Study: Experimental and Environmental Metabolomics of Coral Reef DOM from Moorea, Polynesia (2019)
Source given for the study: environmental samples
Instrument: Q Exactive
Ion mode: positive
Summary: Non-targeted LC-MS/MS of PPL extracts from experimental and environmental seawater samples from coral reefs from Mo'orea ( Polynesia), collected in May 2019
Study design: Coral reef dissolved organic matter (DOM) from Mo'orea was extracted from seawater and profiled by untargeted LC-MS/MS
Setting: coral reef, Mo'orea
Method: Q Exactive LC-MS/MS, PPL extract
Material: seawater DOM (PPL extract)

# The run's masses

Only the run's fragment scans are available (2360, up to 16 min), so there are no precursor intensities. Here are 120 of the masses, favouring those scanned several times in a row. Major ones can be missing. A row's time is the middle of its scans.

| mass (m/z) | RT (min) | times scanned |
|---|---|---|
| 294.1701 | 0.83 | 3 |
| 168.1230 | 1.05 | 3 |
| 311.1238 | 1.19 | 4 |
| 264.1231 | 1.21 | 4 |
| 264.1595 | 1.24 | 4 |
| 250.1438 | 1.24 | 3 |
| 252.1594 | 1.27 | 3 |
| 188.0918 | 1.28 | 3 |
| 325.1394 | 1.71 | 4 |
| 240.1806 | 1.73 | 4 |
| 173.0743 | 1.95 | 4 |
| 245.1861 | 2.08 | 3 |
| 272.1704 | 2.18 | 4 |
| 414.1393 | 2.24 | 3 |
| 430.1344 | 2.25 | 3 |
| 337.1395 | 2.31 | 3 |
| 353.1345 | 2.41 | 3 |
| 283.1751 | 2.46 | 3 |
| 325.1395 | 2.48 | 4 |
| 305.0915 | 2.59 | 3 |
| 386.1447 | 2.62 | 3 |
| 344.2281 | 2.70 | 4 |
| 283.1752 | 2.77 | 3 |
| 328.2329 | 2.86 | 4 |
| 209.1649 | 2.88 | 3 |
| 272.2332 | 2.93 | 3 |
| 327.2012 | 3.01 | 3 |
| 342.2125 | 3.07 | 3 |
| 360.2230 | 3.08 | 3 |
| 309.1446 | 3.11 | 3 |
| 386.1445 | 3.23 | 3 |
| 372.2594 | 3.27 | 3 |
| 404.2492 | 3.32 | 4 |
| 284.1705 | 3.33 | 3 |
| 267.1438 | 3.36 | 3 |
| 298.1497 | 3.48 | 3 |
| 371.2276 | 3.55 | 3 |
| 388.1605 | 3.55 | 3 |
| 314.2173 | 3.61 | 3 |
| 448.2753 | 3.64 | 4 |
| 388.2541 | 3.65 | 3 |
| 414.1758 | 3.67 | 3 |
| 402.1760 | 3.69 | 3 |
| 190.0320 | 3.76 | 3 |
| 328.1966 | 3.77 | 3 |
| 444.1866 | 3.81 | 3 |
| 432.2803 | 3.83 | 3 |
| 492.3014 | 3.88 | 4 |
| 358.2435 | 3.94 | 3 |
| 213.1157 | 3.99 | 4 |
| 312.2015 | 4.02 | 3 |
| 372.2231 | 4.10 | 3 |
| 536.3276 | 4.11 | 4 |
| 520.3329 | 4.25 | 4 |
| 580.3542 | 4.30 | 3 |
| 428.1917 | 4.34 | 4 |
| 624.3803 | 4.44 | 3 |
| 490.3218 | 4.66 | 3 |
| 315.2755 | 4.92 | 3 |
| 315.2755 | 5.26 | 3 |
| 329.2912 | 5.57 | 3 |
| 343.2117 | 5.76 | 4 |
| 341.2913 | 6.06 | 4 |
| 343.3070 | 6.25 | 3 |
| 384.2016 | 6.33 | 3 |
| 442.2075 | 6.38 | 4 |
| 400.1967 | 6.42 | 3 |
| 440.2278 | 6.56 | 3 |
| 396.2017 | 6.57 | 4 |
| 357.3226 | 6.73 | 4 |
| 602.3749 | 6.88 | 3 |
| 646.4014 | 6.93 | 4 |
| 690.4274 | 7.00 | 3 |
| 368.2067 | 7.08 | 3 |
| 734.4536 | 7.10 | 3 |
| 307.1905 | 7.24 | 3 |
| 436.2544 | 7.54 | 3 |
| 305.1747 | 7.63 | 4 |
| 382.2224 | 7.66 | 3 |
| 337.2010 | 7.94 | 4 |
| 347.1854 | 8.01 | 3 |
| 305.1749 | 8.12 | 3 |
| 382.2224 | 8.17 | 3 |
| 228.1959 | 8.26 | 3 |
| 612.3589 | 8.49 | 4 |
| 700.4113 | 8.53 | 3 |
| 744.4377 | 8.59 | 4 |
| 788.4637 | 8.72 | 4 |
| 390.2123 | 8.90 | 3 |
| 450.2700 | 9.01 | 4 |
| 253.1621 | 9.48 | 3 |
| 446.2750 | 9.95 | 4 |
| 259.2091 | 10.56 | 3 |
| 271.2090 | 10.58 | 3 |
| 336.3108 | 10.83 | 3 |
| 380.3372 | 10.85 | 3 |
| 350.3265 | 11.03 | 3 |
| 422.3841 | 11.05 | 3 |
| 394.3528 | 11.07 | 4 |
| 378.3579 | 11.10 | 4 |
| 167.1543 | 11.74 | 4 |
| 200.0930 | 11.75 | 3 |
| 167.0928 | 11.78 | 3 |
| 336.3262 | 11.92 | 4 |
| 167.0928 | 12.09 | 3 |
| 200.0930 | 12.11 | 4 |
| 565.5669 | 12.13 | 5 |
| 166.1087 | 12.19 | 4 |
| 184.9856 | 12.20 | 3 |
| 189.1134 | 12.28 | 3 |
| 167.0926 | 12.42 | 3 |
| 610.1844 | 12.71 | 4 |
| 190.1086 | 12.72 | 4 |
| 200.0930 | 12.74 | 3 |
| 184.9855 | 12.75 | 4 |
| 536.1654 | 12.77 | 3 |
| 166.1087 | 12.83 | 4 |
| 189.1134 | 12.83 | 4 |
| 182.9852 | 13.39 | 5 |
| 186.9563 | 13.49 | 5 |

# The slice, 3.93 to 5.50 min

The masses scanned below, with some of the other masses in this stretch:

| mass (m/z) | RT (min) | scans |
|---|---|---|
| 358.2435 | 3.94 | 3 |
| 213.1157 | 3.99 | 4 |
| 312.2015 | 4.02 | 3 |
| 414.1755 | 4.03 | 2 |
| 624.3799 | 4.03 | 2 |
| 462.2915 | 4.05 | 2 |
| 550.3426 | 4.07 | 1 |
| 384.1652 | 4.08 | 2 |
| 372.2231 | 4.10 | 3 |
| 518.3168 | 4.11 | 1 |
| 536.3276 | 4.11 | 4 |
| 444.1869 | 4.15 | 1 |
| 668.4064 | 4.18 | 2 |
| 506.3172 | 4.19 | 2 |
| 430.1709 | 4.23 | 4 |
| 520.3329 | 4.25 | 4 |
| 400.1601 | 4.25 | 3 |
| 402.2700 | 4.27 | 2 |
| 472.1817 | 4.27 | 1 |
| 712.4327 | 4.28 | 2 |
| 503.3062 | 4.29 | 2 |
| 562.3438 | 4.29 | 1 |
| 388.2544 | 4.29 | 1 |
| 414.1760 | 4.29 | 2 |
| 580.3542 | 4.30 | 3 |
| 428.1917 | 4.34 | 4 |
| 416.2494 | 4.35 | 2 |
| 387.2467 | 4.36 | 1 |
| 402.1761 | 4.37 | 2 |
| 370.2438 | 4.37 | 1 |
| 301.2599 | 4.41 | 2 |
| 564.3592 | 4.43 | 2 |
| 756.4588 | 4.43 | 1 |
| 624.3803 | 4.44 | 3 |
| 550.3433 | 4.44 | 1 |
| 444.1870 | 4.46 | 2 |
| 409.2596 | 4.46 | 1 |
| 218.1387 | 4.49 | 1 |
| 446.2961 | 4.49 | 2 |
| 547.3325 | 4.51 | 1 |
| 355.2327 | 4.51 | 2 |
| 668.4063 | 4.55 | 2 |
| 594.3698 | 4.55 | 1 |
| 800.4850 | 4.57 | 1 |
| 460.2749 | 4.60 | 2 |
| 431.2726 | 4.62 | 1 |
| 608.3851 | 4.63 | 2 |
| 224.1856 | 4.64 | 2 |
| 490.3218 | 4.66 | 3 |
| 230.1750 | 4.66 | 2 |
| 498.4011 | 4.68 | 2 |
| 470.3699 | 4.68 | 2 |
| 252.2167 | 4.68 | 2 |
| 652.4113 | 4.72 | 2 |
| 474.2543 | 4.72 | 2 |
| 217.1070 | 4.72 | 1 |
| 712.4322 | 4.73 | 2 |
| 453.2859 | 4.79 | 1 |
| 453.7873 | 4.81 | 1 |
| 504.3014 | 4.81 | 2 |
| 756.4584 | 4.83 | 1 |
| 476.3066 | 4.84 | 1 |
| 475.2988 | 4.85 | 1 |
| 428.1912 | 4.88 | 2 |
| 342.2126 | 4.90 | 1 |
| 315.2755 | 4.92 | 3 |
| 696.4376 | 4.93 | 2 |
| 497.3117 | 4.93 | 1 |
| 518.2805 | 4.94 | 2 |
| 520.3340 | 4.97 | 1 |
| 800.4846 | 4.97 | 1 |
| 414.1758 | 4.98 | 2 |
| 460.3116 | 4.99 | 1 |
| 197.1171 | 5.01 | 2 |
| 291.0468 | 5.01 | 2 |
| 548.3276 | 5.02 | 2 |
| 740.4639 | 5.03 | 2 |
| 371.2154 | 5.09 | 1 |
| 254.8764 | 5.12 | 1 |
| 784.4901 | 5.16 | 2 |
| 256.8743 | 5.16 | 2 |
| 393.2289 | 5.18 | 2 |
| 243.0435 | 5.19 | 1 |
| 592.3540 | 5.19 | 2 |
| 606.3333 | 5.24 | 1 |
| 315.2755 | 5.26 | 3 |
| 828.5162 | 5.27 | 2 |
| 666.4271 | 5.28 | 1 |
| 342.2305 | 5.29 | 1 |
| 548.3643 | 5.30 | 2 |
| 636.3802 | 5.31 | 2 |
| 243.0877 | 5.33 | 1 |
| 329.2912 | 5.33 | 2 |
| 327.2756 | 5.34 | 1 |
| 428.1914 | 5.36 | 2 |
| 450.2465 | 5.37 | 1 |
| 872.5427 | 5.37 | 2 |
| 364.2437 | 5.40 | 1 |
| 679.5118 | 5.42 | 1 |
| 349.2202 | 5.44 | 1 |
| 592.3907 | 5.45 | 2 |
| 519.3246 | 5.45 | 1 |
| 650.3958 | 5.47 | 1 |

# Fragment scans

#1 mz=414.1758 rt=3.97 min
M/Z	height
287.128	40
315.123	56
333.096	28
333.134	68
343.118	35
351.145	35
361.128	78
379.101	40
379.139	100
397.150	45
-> Likely formula C19H24O9 ([M+NH4]+, ion C19H28NO9+). Confidence 0.97.
Annotated peaks:
  397.150 C19H25O9+
  379.139 C19H23O8+
  361.128 C19H21O7+
  351.145 C18H23O7+
  343.118 C19H19O6+
  333.134 C18H21O6+
  333.096 C17H17O7+
  315.123 C18H19O5+
  287.128 C17H19O4+

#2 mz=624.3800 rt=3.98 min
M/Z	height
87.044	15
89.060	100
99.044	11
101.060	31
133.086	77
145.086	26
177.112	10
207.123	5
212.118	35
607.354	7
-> Likely formula C26H54O15 ([M+NH4]+, ion C26H58NO15+). Confidence 0.95.
Annotated peaks:
  607.354 C26H55O15+
  207.123 C9H19O5+
  177.112 C8H17O4+
  145.086 C7H13O3+
  133.086 C6H13O3+
  101.060 C5H9O2+
  99.044 C5H7O2+
  89.060 C4H9O2+
  87.044 C4H7O2+

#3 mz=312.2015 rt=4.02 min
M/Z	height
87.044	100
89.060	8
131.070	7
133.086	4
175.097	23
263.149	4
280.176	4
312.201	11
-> Likely formula C13H26O7 ([M+NH4]+, ion C13H30NO7+). Confidence 0.99.
Candidates for C13H26O7 [M+NH4]+, with the chance of each:
  COCCOCCOCCOCCOCCOC(C)=O, p=18%
  2-methoxy-1,4,7,10,13,16-hexaoxacyclooctadecane, COC1COCCOCCOCCOCCOCCO1, p=7%
  COCCOCCOCCOCCOCCOCC=O, p=3%
  something else, p=72%
Annotated peaks:
  312.201 C13H30NO7+ precursor
  280.176 C12H26NO6+
  263.149 C12H23O6+
  133.086 C6H13O3+
  131.070 C6H11O3+
  89.060 C4H9O2+
  87.044 C4H7O2+

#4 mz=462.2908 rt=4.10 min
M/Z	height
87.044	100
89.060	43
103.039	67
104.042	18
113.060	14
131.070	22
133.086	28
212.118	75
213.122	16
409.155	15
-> Tentatively OCCOCCOCCOCCOCCOCCOCCOCCOCCOCO or a related isomer (C19H40O11, [M+NH4]+). This scan alone may not settle the call. Confidence 0.50.
Annotated peaks:
  133.086 C6H13O3+
  131.070 C6H11O3+
  113.060 C6H9O2+
  103.039 C4H7O3+
  89.060 C4H9O2+
  87.044 C4H7O2+

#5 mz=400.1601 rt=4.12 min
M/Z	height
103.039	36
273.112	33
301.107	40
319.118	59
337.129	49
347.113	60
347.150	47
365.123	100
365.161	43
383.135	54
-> Likely formula C18H22O9 ([M+NH4]+, ion C18H26NO9+). Confidence 0.98.
Annotated peaks:
  383.135 C18H23O9+
  365.123 C18H21O8+
  347.113 C18H19O7+
  337.129 C17H21O7+
  319.118 C17H19O6+
  301.107 C17H17O5+
  273.112 C16H17O4+
  103.039 C4H7O3+

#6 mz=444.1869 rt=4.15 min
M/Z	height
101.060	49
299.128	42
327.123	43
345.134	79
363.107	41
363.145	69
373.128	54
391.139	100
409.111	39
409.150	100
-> Likely formula C20H26O10 ([M+NH4]+, ion C20H30NO10+). Confidence 0.96.
Annotated peaks:
  409.150 C20H25O9+
  391.139 C20H23O8+
  373.128 C20H21O7+
  363.145 C19H23O7+
  363.107 C18H19O8+
  345.134 C19H21O6+
  327.123 C19H19O5+
  299.128 C18H19O4+
  101.060 C5H9O2+

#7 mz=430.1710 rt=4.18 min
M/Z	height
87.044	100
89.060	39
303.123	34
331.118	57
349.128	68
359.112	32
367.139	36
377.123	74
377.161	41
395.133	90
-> Likely formula C19H24O10 ([M+NH4]+, ion C19H28NO10+). Confidence 0.96.
Annotated peaks:
  395.133 C19H23O9+
  377.123 C19H21O8+
  367.139 C18H23O8+
  359.112 C19H19O7+
  349.128 C18H21O7+
  331.118 C18H19O6+
  303.123 C17H19O5+
  89.060 C4H9O2+
  87.044 C4H7O2+

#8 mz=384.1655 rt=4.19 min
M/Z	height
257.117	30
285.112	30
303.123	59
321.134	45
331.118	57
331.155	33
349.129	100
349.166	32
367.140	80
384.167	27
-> Composition C18H26NO8+; not identified further. Confidence 1.00.
Annotated peaks:
  384.167 C18H26NO8+ precursor
  367.140 C18H23O8+
  349.129 C18H21O7+
  331.118 C18H19O6+
  321.134 C17H21O6+
  303.123 C17H19O5+
  285.112 C17H17O4+
  257.117 C16H17O3+

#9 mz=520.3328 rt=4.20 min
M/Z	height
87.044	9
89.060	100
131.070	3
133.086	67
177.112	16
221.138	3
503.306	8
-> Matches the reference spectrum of undecaethylene glycol. Formula C22H46O12, ion [M+NH4]+, structure OCCOCCOCCOCCOCCOCCOCCOCCOCCOCCOCCO.
Annotated peaks:
  503.306 C22H47O12+
  221.138 C10H21O5+ (piece *CCOCCOCCOCCOCCO)
  177.112 C8H17O4+ (piece *CCOCCOCCOCCO)
  133.086 C6H13O3+ (piece *CCOCCOCCO)
  131.070 C6H11O3+
  89.060 C4H9O2+ (piece *CCOCCO)
  87.044 C4H7O2+

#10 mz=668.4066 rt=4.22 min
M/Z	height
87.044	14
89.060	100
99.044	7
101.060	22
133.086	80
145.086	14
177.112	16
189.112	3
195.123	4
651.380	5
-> Likely formula C28H58O16 ([M+NH4]+, ion C28H62NO16+). Confidence 0.96.
Annotated peaks:
  651.380 C28H59O16+
  177.112 C8H17O4+
  145.086 C7H13O3+
  133.086 C6H13O3+
  101.060 C5H9O2+
  99.044 C5H7O2+
  89.060 C4H9O2+
  87.044 C4H7O2+

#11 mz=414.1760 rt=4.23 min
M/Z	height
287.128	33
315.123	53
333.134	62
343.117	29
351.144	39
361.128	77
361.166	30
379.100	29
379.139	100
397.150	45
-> Likely formula C19H24O9 ([M+NH4]+, ion C19H28NO9+). Confidence 0.98.
Annotated peaks:
  397.150 C19H25O9+
  379.139 C19H23O8+
  361.128 C19H21O7+
  351.144 C18H23O7+
  343.117 C19H19O6+
  333.134 C18H21O6+
  315.123 C18H19O5+
  287.128 C17H19O4+

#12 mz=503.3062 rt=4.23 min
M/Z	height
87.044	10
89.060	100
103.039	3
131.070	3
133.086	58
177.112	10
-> Elutes with scan 9, and the two masses fit one molecule, C22H46O12, as [M+NH4]+ there and [M+H]+ here. Level 2: undecaethylene glycol | C22H46O12 | [M+H]+ | OCCOCCOCCOCCOCCOCCOCCOCCOCCOCCOCCO.
Annotated peaks:
  177.112 C8H17O4+ (piece *CCOCCOCCOCCO)
  133.086 C6H13O3+ (piece *CCOCCOCCO)
  131.070 C6H11O3+
  89.060 C4H9O2+ (piece *CCOCCO)
  87.044 C4H7O2+

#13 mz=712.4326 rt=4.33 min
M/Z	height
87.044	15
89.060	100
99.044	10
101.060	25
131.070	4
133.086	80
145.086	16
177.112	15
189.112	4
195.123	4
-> Small ions: 145.086 C7H13O3+, 133.086 C6H13O3+, 101.060 C5H9O2+, 99.044 C5H7O2+, 89.060 C4H9O2+, 87.044 C4H7O2+. Commonly read as 133.086 (polyethylene glycol unit), 89.060 (polyethylene glycol unit), though other structures fit.

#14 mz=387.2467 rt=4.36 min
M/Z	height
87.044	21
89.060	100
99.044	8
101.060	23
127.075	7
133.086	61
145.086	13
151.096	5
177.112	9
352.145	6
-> Small ions: 151.096 C6H15O4+, 145.086 C7H13O3+, 133.086 C6H13O3+, 127.075 C7H11O2+, 101.060 C5H9O2+, 99.044 C5H7O2+, 89.060 C4H9O2+, 87.044 C4H7O2+. Commonly read as 133.086 (polyethylene glycol unit), 89.060 (polyethylene glycol unit), though other structures fit.

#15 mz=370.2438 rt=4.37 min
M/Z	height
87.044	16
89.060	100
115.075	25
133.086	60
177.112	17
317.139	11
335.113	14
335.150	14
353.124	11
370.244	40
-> Likely formula C16H32O8 ([M+NH4]+, ion C16H36NO8+). This scan alone may not settle the call. Confidence 0.92.
Annotated peaks:
  370.244 C16H36NO8+ precursor
  177.112 C8H17O4+
  133.086 C6H13O3+
  115.075 C6H11O2+
  89.060 C4H9O2+
  87.044 C4H7O2+

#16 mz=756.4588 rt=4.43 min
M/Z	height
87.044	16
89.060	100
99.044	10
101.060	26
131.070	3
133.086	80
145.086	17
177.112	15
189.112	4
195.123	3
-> Small ions: 145.086 C7H13O3+, 133.086 C6H13O3+, 101.060 C5H9O2+, 99.044 C5H7O2+, 89.060 C4H9O2+, 87.044 C4H7O2+. Commonly read as 133.086 (polyethylene glycol unit), 89.060 (polyethylene glycol unit), though other structures fit.

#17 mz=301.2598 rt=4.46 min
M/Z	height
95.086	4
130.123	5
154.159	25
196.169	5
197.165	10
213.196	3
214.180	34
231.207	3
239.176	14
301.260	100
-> Candidate ion formulas, none certain: C15H33N4O2+, score 0.86. The first would be C15H32N4O2 as [M+H]+. Assuming C15H33N4O2+: peaks explained: 231.207 C12H27N2O2+, 214.180 C12H24NO2+, 213.196 C12H25N2O+, 197.165 C11H21N2O+, 154.159 C10H20N+, 130.123 C7H16NO+, 95.086 C7H11+.

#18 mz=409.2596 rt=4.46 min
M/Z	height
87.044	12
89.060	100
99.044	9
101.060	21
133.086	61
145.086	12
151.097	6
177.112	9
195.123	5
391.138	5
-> Candidate ion formulas, none certain: C23H37O6+, score 0.28. Small ions: 151.097 C6H15O4+, 145.086 C7H13O3+, 133.086 C6H13O3+, 101.060 C5H9O2+, 99.044 C5H7O2+, 89.060 C4H9O2+, 87.044 C4H7O2+. Commonly read as 133.086 (polyethylene glycol unit), 89.060 (polyethylene glycol unit), though other structures fit.

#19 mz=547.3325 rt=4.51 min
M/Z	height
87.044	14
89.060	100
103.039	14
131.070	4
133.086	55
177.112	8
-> Likely dodecaethylene glycol, OCCOCCOCCOCCOCCOCCOCCOCCOCCOCCOCCOCCO (C24H50O13, [M+H]+). Confidence 0.83. Class: Organooxygen compounds.
Candidates for C24H50O13 [M+H]+, with the chance of each:
  dodecaethylene glycol, OCCOCCOCCOCCOCCOCCOCCOCCOCCOCCOCCOCCO, p=83%
  something else, p=17%
Annotated peaks:
  177.112 C8H17O4+ (piece *CCOCCOCCOCCO)
  133.086 C6H13O3+ (piece *CCOCCOCCO)
  131.070 C6H11O3+
  103.039 C4H7O3+
  89.060 C4H9O2+ (piece *CCOCCO)
  87.044 C4H7O2+

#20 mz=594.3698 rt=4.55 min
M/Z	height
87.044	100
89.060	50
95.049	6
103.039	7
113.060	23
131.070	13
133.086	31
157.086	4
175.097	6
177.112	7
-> Likely formula C25H52O14 ([M+NH4]+, ion C25H56NO14+). Confidence 0.79.
Annotated peaks:
  177.112 C8H17O4+
  175.097 C8H15O4+
  157.086 C8H13O3+
  133.086 C6H13O3+
  131.070 C6H11O3+
  113.060 C6H9O2+
  103.039 C4H7O3+
  95.049 C6H7O+
  89.060 C4H9O2+
  87.044 C4H7O2+

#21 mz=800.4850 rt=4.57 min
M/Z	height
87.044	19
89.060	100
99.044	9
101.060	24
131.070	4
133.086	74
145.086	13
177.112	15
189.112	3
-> Likely formula C34H70O19 ([M+NH4]+, ion C34H74NO19+). Confidence 0.85.
Annotated peaks:
  177.112 C8H17O4+
  145.086 C7H13O3+
  133.086 C6H13O3+
  101.060 C5H9O2+
  99.044 C5H7O2+
  89.060 C4H9O2+
  87.044 C4H7O2+

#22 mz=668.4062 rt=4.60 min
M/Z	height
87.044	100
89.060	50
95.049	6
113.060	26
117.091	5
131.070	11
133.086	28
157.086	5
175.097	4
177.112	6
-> Small ions: 133.086 C6H13O3+, 131.070 C6H11O3+, 113.060 C6H9O2+, 95.049 C6H7O+, 89.060 C4H9O2+, 87.044 C4H7O2+. Commonly read as 133.086 (polyethylene glycol unit), 89.060 (polyethylene glycol unit), though other structures fit.

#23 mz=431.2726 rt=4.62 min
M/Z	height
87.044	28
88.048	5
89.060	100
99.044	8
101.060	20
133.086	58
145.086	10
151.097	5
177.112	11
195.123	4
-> Small ions: 145.086 C7H13O3+, 133.086 C6H13O3+, 101.060 C5H9O2+, 99.044 C5H7O2+, 89.060 C4H9O2+, 87.044 C4H7O2+. Commonly read as 133.086 (polyethylene glycol unit), 89.060 (polyethylene glycol unit), though other structures fit.

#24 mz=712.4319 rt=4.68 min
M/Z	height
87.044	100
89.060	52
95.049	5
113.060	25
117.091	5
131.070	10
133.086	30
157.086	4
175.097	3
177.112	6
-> Small ions: 133.086 C6H13O3+, 131.070 C6H11O3+, 113.060 C6H9O2+, 95.049 C6H7O+, 89.060 C4H9O2+, 87.044 C4H7O2+. Commonly read as 133.086 (polyethylene glycol unit), 89.060 (polyethylene glycol unit), though other structures fit.

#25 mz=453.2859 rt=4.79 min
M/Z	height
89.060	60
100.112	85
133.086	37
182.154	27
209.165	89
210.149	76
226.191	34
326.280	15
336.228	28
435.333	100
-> Small ions: 133.086 C6H13O3+, 100.112 C6H14N+, 89.060 C4H9O2+. Commonly read as 133.086 (polyethylene glycol unit), 89.060 (polyethylene glycol unit), though other structures fit.

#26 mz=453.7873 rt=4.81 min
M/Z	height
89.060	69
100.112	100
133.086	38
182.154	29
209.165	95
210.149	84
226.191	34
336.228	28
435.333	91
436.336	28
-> Small ions: 133.086 C6H13O3+, 100.112 C6H14N+, 89.060 C4H9O2+. Commonly read as 133.086 (polyethylene glycol unit), 89.060 (polyethylene glycol unit), though other structures fit.

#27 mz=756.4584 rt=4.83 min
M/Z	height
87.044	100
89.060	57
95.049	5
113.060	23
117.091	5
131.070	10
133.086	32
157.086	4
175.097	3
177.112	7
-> Small ions: 133.086 C6H13O3+, 131.070 C6H11O3+, 113.060 C6H9O2+, 95.049 C6H7O+, 89.060 C4H9O2+, 87.044 C4H7O2+. Commonly read as 133.086 (polyethylene glycol unit), 89.060 (polyethylene glycol unit), though other structures fit.

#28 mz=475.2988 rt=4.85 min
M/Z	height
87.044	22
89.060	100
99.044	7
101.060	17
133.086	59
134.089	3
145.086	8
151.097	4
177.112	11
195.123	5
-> Small ions: 145.086 C7H13O3+, 133.086 C6H13O3+, 101.060 C5H9O2+, 99.044 C5H7O2+, 89.060 C4H9O2+, 87.044 C4H7O2+. Commonly read as 133.086 (polyethylene glycol unit), 89.060 (polyethylene glycol unit), though other structures fit.

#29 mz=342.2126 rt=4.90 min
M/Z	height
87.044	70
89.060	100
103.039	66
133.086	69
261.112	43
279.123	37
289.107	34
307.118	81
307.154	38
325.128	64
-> Composition C14H32NO8+; not identified further. This scan alone may not settle the call. Much of the strong signal is not assigned to this ion.

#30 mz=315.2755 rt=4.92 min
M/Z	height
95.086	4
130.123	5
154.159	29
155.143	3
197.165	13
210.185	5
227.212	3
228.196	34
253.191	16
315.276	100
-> Candidate ion formulas, none certain: C16H35N4O2+, score 0.84. The first would be C16H34N4O2 as [M+H]+. Assuming C16H35N4O2+: assigned product ions: 228.196 C13H26NO2+, 227.212 C13H27N2O+, 210.185 C13H24NO+, 197.165 C11H21N2O+, 155.143 C10H19O+, 154.159 C10H20N+, 130.123 C7H16NO+, 95.086 C7H11+.

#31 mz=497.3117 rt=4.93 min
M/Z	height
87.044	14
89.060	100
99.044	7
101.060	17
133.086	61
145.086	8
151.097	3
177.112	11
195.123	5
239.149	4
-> Candidate ion formulas, none certain: C27H45O8+, score 0.43. Small ions: 145.086 C7H13O3+, 133.086 C6H13O3+, 101.060 C5H9O2+, 99.044 C5H7O2+, 89.060 C4H9O2+, 87.044 C4H7O2+. Commonly read as 133.086 (polyethylene glycol unit), 89.060 (polyethylene glycol unit), though other structures fit.

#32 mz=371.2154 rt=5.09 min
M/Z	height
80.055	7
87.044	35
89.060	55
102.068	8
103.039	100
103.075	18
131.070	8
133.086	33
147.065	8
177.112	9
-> Small ions: 147.065 C6H11O4+, 133.086 C6H13O3+, 131.070 C6H11O3+, 103.075 C5H11O2+, 103.039 C4H7O3+, 89.060 C4H9O2+, 87.044 C4H7O2+. Commonly read as 133.086 (polyethylene glycol unit), 89.060 (polyethylene glycol unit), though other structures fit.

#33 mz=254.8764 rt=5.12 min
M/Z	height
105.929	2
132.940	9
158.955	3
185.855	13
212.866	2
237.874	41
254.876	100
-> Ion formula probably C4H5Br2N2O+. Confidence 0.56.
Annotated peaks:
  254.876 C4H5Br2N2O+ precursor
  212.866 C2H3Br2N2+
  185.855 CH2Br2N+
  158.955 C4H4BrN2+
  132.940 C2H2BrN2+
  105.929 CHBrN+

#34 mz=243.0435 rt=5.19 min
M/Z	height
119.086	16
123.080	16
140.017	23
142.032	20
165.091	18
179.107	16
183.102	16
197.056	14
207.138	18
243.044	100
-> Small ions: 123.080 C8H11O+, 119.086 C9H11+.

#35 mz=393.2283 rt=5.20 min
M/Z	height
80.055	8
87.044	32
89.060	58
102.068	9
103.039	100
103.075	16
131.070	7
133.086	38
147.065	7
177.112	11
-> Candidate ion formulas, none certain: C22H33O6+, score 0.20. Small ions: 147.065 C6H11O4+, 133.086 C6H13O3+, 131.070 C6H11O3+, 103.075 C5H11O2+, 103.039 C4H7O3+, 89.060 C4H9O2+, 87.044 C4H7O2+. Commonly read as 133.086 (polyethylene glycol unit), 89.060 (polyethylene glycol unit), though other structures fit.

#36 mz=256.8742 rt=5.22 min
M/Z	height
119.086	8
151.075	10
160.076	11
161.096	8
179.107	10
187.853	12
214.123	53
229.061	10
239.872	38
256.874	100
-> No annotation.

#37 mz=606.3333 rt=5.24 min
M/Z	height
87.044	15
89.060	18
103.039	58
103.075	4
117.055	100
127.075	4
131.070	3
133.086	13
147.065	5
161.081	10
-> Likely COC(=O)COCCOCCOCCOCCOCCOCCOCCOCCOCCOCCOCC(=O)O (C25H48O15, [M+NH4]+). Confidence 0.71. Class: Carboxylic acids and derivatives.
Candidates for C25H48O15 [M+NH4]+, with the chance of each:
  COC(=O)COCCOCCOCCOCCOCCOCCOCCOCCOCCOCCOCC(=O)O, p=71%
  something else, p=29%
Annotated peaks:
  161.081 C7H13O4+ (piece *CCOCCOCC(=O)OC)
  147.065 C6H11O4+
  133.086 C6H13O3+
  127.075 C7H11O2+
  117.055 C5H9O3+ (piece *CCOCC(=O)OC)
  103.075 C5H11O2+
  103.039 C4H7O3+
  89.060 C4H9O2+
  87.044 C4H7O2+

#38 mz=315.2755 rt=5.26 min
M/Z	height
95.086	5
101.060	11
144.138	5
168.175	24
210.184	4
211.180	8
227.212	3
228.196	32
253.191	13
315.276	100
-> Candidate ion formulas, none certain: C16H35N4O2+, score 0.22. Small ions: 168.175 C11H22N+, 144.138 C8H18NO+, 101.060 C5H9O2+, 95.086 C7H11+.

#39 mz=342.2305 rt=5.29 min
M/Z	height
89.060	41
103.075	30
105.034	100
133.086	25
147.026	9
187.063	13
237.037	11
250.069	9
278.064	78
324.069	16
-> Small ions: 133.086 C6H13O3+, 103.075 C5H11O2+, 89.060 C4H9O2+. Commonly read as 133.086 (polyethylene glycol unit), 89.060 (polyethylene glycol unit), though other structures fit.

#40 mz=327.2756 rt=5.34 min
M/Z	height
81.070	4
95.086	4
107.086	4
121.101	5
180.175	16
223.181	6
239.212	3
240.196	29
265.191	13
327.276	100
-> Candidate ion formulas, none certain: C17H35N4O2+, score 0.23. Small ions: 121.101 C9H13+, 107.086 C8H11+, 95.086 C7H11+, 81.070 C6H9+.

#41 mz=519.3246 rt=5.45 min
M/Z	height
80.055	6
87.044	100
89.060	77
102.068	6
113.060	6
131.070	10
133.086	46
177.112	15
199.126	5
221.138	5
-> Small ions: 133.086 C6H13O3+, 131.070 C6H11O3+, 113.060 C6H9O2+, 89.060 C4H9O2+, 87.044 C4H7O2+. Commonly read as 133.086 (polyethylene glycol unit), 89.060 (polyethylene glycol unit), though other structures fit.

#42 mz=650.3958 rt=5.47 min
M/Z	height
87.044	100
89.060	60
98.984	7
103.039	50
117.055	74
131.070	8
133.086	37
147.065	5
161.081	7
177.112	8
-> Tentatively CC(=O)OCCOCCOCCOCCOCCOCCOCCOCCOCCOCCOCCOCCOCCO (C28H56O15, [M+NH4]+). Confidence 0.69.
Candidates for C28H56O15 [M+NH4]+, with the chance of each:
  CC(=O)OCCOCCOCCOCCOCCOCCOCCOCCOCCOCCOCCOCCOCCO, p=69%
  something else, p=31%
Annotated peaks:
  177.112 C8H17O4+
  161.081 C7H13O4+
  147.065 C6H11O4+
  133.086 C6H13O3+
  131.070 C6H11O3+
  117.055 C5H9O3+
  103.039 C4H7O3+
  89.060 C4H9O2+
  87.044 C4H7O2+

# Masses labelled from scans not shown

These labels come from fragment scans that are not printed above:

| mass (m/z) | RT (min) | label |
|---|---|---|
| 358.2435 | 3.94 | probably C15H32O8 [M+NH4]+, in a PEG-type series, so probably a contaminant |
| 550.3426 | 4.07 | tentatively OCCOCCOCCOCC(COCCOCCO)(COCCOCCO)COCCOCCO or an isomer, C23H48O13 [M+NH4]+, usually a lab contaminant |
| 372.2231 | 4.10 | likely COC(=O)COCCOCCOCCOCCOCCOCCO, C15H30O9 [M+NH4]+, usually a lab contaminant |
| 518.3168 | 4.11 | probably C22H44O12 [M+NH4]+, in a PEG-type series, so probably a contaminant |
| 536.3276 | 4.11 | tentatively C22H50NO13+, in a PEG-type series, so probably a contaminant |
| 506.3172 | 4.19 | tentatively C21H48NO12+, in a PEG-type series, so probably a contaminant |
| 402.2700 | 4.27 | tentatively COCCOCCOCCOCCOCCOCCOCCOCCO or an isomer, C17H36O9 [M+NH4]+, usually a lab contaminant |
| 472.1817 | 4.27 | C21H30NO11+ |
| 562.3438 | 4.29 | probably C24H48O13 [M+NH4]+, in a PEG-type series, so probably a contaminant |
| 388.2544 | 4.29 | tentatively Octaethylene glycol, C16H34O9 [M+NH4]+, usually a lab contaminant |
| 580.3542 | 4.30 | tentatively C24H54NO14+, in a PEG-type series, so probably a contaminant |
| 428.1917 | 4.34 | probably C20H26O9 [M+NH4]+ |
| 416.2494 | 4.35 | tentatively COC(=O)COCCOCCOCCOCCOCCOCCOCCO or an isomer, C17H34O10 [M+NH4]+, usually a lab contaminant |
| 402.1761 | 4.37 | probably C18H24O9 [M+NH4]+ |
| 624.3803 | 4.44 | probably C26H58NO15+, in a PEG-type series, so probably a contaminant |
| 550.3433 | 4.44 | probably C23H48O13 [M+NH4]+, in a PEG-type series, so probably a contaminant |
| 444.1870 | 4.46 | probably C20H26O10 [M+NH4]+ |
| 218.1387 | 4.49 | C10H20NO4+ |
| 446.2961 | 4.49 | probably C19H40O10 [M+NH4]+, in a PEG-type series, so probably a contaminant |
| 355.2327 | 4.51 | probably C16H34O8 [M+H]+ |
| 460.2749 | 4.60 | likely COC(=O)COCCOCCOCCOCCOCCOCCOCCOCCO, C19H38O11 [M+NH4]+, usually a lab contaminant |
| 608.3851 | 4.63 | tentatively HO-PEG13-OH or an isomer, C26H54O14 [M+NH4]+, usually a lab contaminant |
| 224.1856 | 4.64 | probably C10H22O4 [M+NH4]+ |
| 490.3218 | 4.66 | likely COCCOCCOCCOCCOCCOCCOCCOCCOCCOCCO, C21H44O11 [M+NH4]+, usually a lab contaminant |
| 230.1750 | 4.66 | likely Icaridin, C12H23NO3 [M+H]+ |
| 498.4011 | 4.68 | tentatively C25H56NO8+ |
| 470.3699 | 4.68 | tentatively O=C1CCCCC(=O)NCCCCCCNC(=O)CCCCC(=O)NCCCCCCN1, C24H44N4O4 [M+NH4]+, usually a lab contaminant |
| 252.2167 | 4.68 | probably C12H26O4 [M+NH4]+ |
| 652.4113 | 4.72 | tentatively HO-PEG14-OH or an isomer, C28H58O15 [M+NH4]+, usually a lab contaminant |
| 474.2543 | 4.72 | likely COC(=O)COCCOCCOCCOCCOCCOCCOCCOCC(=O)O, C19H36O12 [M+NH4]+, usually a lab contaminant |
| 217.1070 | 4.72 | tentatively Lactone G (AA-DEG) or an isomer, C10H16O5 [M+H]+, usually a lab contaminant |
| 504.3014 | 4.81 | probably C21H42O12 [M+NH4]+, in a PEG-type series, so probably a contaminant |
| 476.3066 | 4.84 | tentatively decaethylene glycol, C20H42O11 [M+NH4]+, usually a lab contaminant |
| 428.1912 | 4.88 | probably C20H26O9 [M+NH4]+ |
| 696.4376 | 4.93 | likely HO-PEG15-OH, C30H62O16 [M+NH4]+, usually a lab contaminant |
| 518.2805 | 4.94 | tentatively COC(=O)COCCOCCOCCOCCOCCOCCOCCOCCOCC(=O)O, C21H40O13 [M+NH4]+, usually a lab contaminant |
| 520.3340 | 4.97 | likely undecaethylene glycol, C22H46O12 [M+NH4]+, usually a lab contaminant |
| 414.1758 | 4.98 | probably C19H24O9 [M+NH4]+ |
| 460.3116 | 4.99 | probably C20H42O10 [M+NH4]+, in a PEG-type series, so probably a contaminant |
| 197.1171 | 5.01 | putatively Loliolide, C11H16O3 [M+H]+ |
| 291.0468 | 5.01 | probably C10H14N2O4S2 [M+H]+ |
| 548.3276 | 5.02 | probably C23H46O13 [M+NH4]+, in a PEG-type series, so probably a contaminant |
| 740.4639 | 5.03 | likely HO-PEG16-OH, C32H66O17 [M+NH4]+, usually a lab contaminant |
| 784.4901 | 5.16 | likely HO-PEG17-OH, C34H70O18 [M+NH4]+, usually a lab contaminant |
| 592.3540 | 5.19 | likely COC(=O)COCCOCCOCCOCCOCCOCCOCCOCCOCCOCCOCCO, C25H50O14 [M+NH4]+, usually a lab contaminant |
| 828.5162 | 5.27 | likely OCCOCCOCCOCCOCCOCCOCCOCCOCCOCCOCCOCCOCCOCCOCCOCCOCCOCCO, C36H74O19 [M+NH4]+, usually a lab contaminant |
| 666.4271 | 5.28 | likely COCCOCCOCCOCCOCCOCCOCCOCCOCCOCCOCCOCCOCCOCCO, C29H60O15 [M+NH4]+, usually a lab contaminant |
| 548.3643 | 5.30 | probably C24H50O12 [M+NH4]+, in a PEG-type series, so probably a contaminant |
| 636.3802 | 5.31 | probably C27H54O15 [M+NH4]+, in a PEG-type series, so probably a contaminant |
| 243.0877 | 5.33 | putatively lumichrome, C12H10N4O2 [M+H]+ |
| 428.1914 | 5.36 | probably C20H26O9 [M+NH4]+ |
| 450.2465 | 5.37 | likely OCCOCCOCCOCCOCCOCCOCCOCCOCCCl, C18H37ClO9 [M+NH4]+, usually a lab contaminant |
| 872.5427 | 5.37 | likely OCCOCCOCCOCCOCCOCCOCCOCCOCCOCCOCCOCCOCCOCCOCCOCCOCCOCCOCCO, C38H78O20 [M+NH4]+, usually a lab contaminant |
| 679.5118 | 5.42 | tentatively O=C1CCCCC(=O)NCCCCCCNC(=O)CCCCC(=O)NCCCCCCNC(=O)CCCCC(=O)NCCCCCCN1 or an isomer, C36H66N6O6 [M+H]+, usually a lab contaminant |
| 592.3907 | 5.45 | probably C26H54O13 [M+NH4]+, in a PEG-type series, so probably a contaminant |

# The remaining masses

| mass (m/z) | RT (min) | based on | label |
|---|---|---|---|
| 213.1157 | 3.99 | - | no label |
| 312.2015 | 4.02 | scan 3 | probably C13H26O7 [M+NH4]+ |
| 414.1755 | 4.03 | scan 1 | probably C19H24O9 [M+NH4]+ |
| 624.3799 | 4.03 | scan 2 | probably C26H54O15 [M+NH4]+, in a PEG-type series, so probably a contaminant |
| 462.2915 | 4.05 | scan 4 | tentatively OCCOCCOCCOCCOCCOCCOCCOCCOCCOCO or an isomer, C19H40O11 [M+NH4]+, usually a lab contaminant |
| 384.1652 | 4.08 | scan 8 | C18H26NO8+ |
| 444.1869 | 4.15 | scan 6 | probably C20H26O10 [M+NH4]+ |
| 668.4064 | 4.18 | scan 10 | probably C28H58O16 [M+NH4]+, in a PEG-type series, so probably a contaminant |
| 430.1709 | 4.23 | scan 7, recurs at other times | probably C19H24O10 [M+NH4]+ (perhaps background, or a peak's tail) |
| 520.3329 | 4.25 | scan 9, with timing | probably [M+NH4]+ of the molecule that gives 503.3062 (putatively undecaethylene glycol), usually a lab contaminant |
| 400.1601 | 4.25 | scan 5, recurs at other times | probably C18H22O9 [M+NH4]+ (perhaps background, or a peak's tail) |
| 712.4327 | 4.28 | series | probably a PEG-type polymer or detergent, in a series 44.026 Da apart in neutral mass |
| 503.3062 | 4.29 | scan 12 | putatively undecaethylene glycol, C22H46O12 [M+H]+, usually a lab contaminant |
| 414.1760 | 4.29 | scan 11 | probably C19H24O9 [M+NH4]+ |
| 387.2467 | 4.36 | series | probably a PEG-type polymer or detergent, in a series 44.026 Da apart in neutral mass |
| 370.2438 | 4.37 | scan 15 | probably C16H32O8 [M+NH4]+, in a PEG-type series, so probably a contaminant |
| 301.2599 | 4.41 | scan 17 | no label |
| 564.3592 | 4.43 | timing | probably [M+NH4]+ of the molecule that gives 547.3325 (likely dodecaethylene glycol), usually a lab contaminant |
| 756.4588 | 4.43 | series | probably a PEG-type polymer or detergent, in a series 44.026 Da apart in neutral mass |
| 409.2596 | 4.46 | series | probably a PEG-type polymer or detergent, in a series 44.026 Da apart in neutral mass |
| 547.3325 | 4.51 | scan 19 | likely dodecaethylene glycol, C24H50O13 [M+H]+, usually a lab contaminant |
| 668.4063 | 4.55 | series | probably a PEG-type polymer or detergent, in a series 44.026 Da apart in neutral mass |
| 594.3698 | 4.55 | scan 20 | probably C25H52O14 [M+NH4]+, in a PEG-type series, so probably a contaminant |
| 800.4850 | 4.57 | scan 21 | probably C34H70O19 [M+NH4]+, in a PEG-type series, so probably a contaminant |
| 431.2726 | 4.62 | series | probably a PEG-type polymer or detergent, in a series 44.026 Da apart in neutral mass |
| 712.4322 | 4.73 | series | probably a PEG-type polymer or detergent, in a series 44.026 Da apart in neutral mass |
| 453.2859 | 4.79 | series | probably a PEG-type polymer or detergent, in a series 44.026 Da apart in neutral mass |
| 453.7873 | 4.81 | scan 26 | no label |
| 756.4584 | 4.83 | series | probably a PEG-type polymer or detergent, in a series 44.026 Da apart in neutral mass |
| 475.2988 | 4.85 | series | probably a PEG-type polymer or detergent, in a series 44.026 Da apart in neutral mass |
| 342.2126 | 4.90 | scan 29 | probably C14H32NO8+ (the spectrum may be mixed) |
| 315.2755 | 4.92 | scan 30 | no label |
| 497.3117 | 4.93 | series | probably a PEG-type polymer or detergent, in a series 44.026 Da apart in neutral mass |
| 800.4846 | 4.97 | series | probably a PEG-type polymer or detergent, in a series 44.026 Da apart in neutral mass |
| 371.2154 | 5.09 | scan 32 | no label |
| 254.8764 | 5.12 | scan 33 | tentatively C4H5Br2N2O+ |
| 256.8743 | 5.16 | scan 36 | no label |
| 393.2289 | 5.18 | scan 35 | no label |
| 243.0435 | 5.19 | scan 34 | no label |
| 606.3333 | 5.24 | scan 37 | likely COC(=O)COCCOCCOCCOCCOCCOCCOCCOCCOCCOCCOCC(=O)O, C25H48O15 [M+NH4]+, usually a lab contaminant |
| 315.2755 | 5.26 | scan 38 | no label |
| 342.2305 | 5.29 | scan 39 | no label |
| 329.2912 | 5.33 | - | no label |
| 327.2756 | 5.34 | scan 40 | no label |
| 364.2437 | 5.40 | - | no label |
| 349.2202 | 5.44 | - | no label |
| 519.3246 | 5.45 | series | probably a PEG-type polymer or detergent, in a series 44.026 Da apart in neutral mass |
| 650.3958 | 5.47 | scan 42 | tentatively CC(=O)OCCOCCOCCOCCOCCOCCOCCOCCOCCOCCOCCOCCOCCO, C28H56O15 [M+NH4]+, usually a lab contaminant |

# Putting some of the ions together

- At 4.29 min, 2 masses probably come from one molecule, putatively undecaethylene glycol (C22H46O12), usually a lab contaminant: 503.3062 [M+H]+ and 520.3329 [M+NH4]+.
- At 4.51 min, 2 masses probably come from one molecule, likely dodecaethylene glycol (C24H50O13), usually a lab contaminant: 547.3325 [M+H]+ and 564.3592 [M+NH4]+.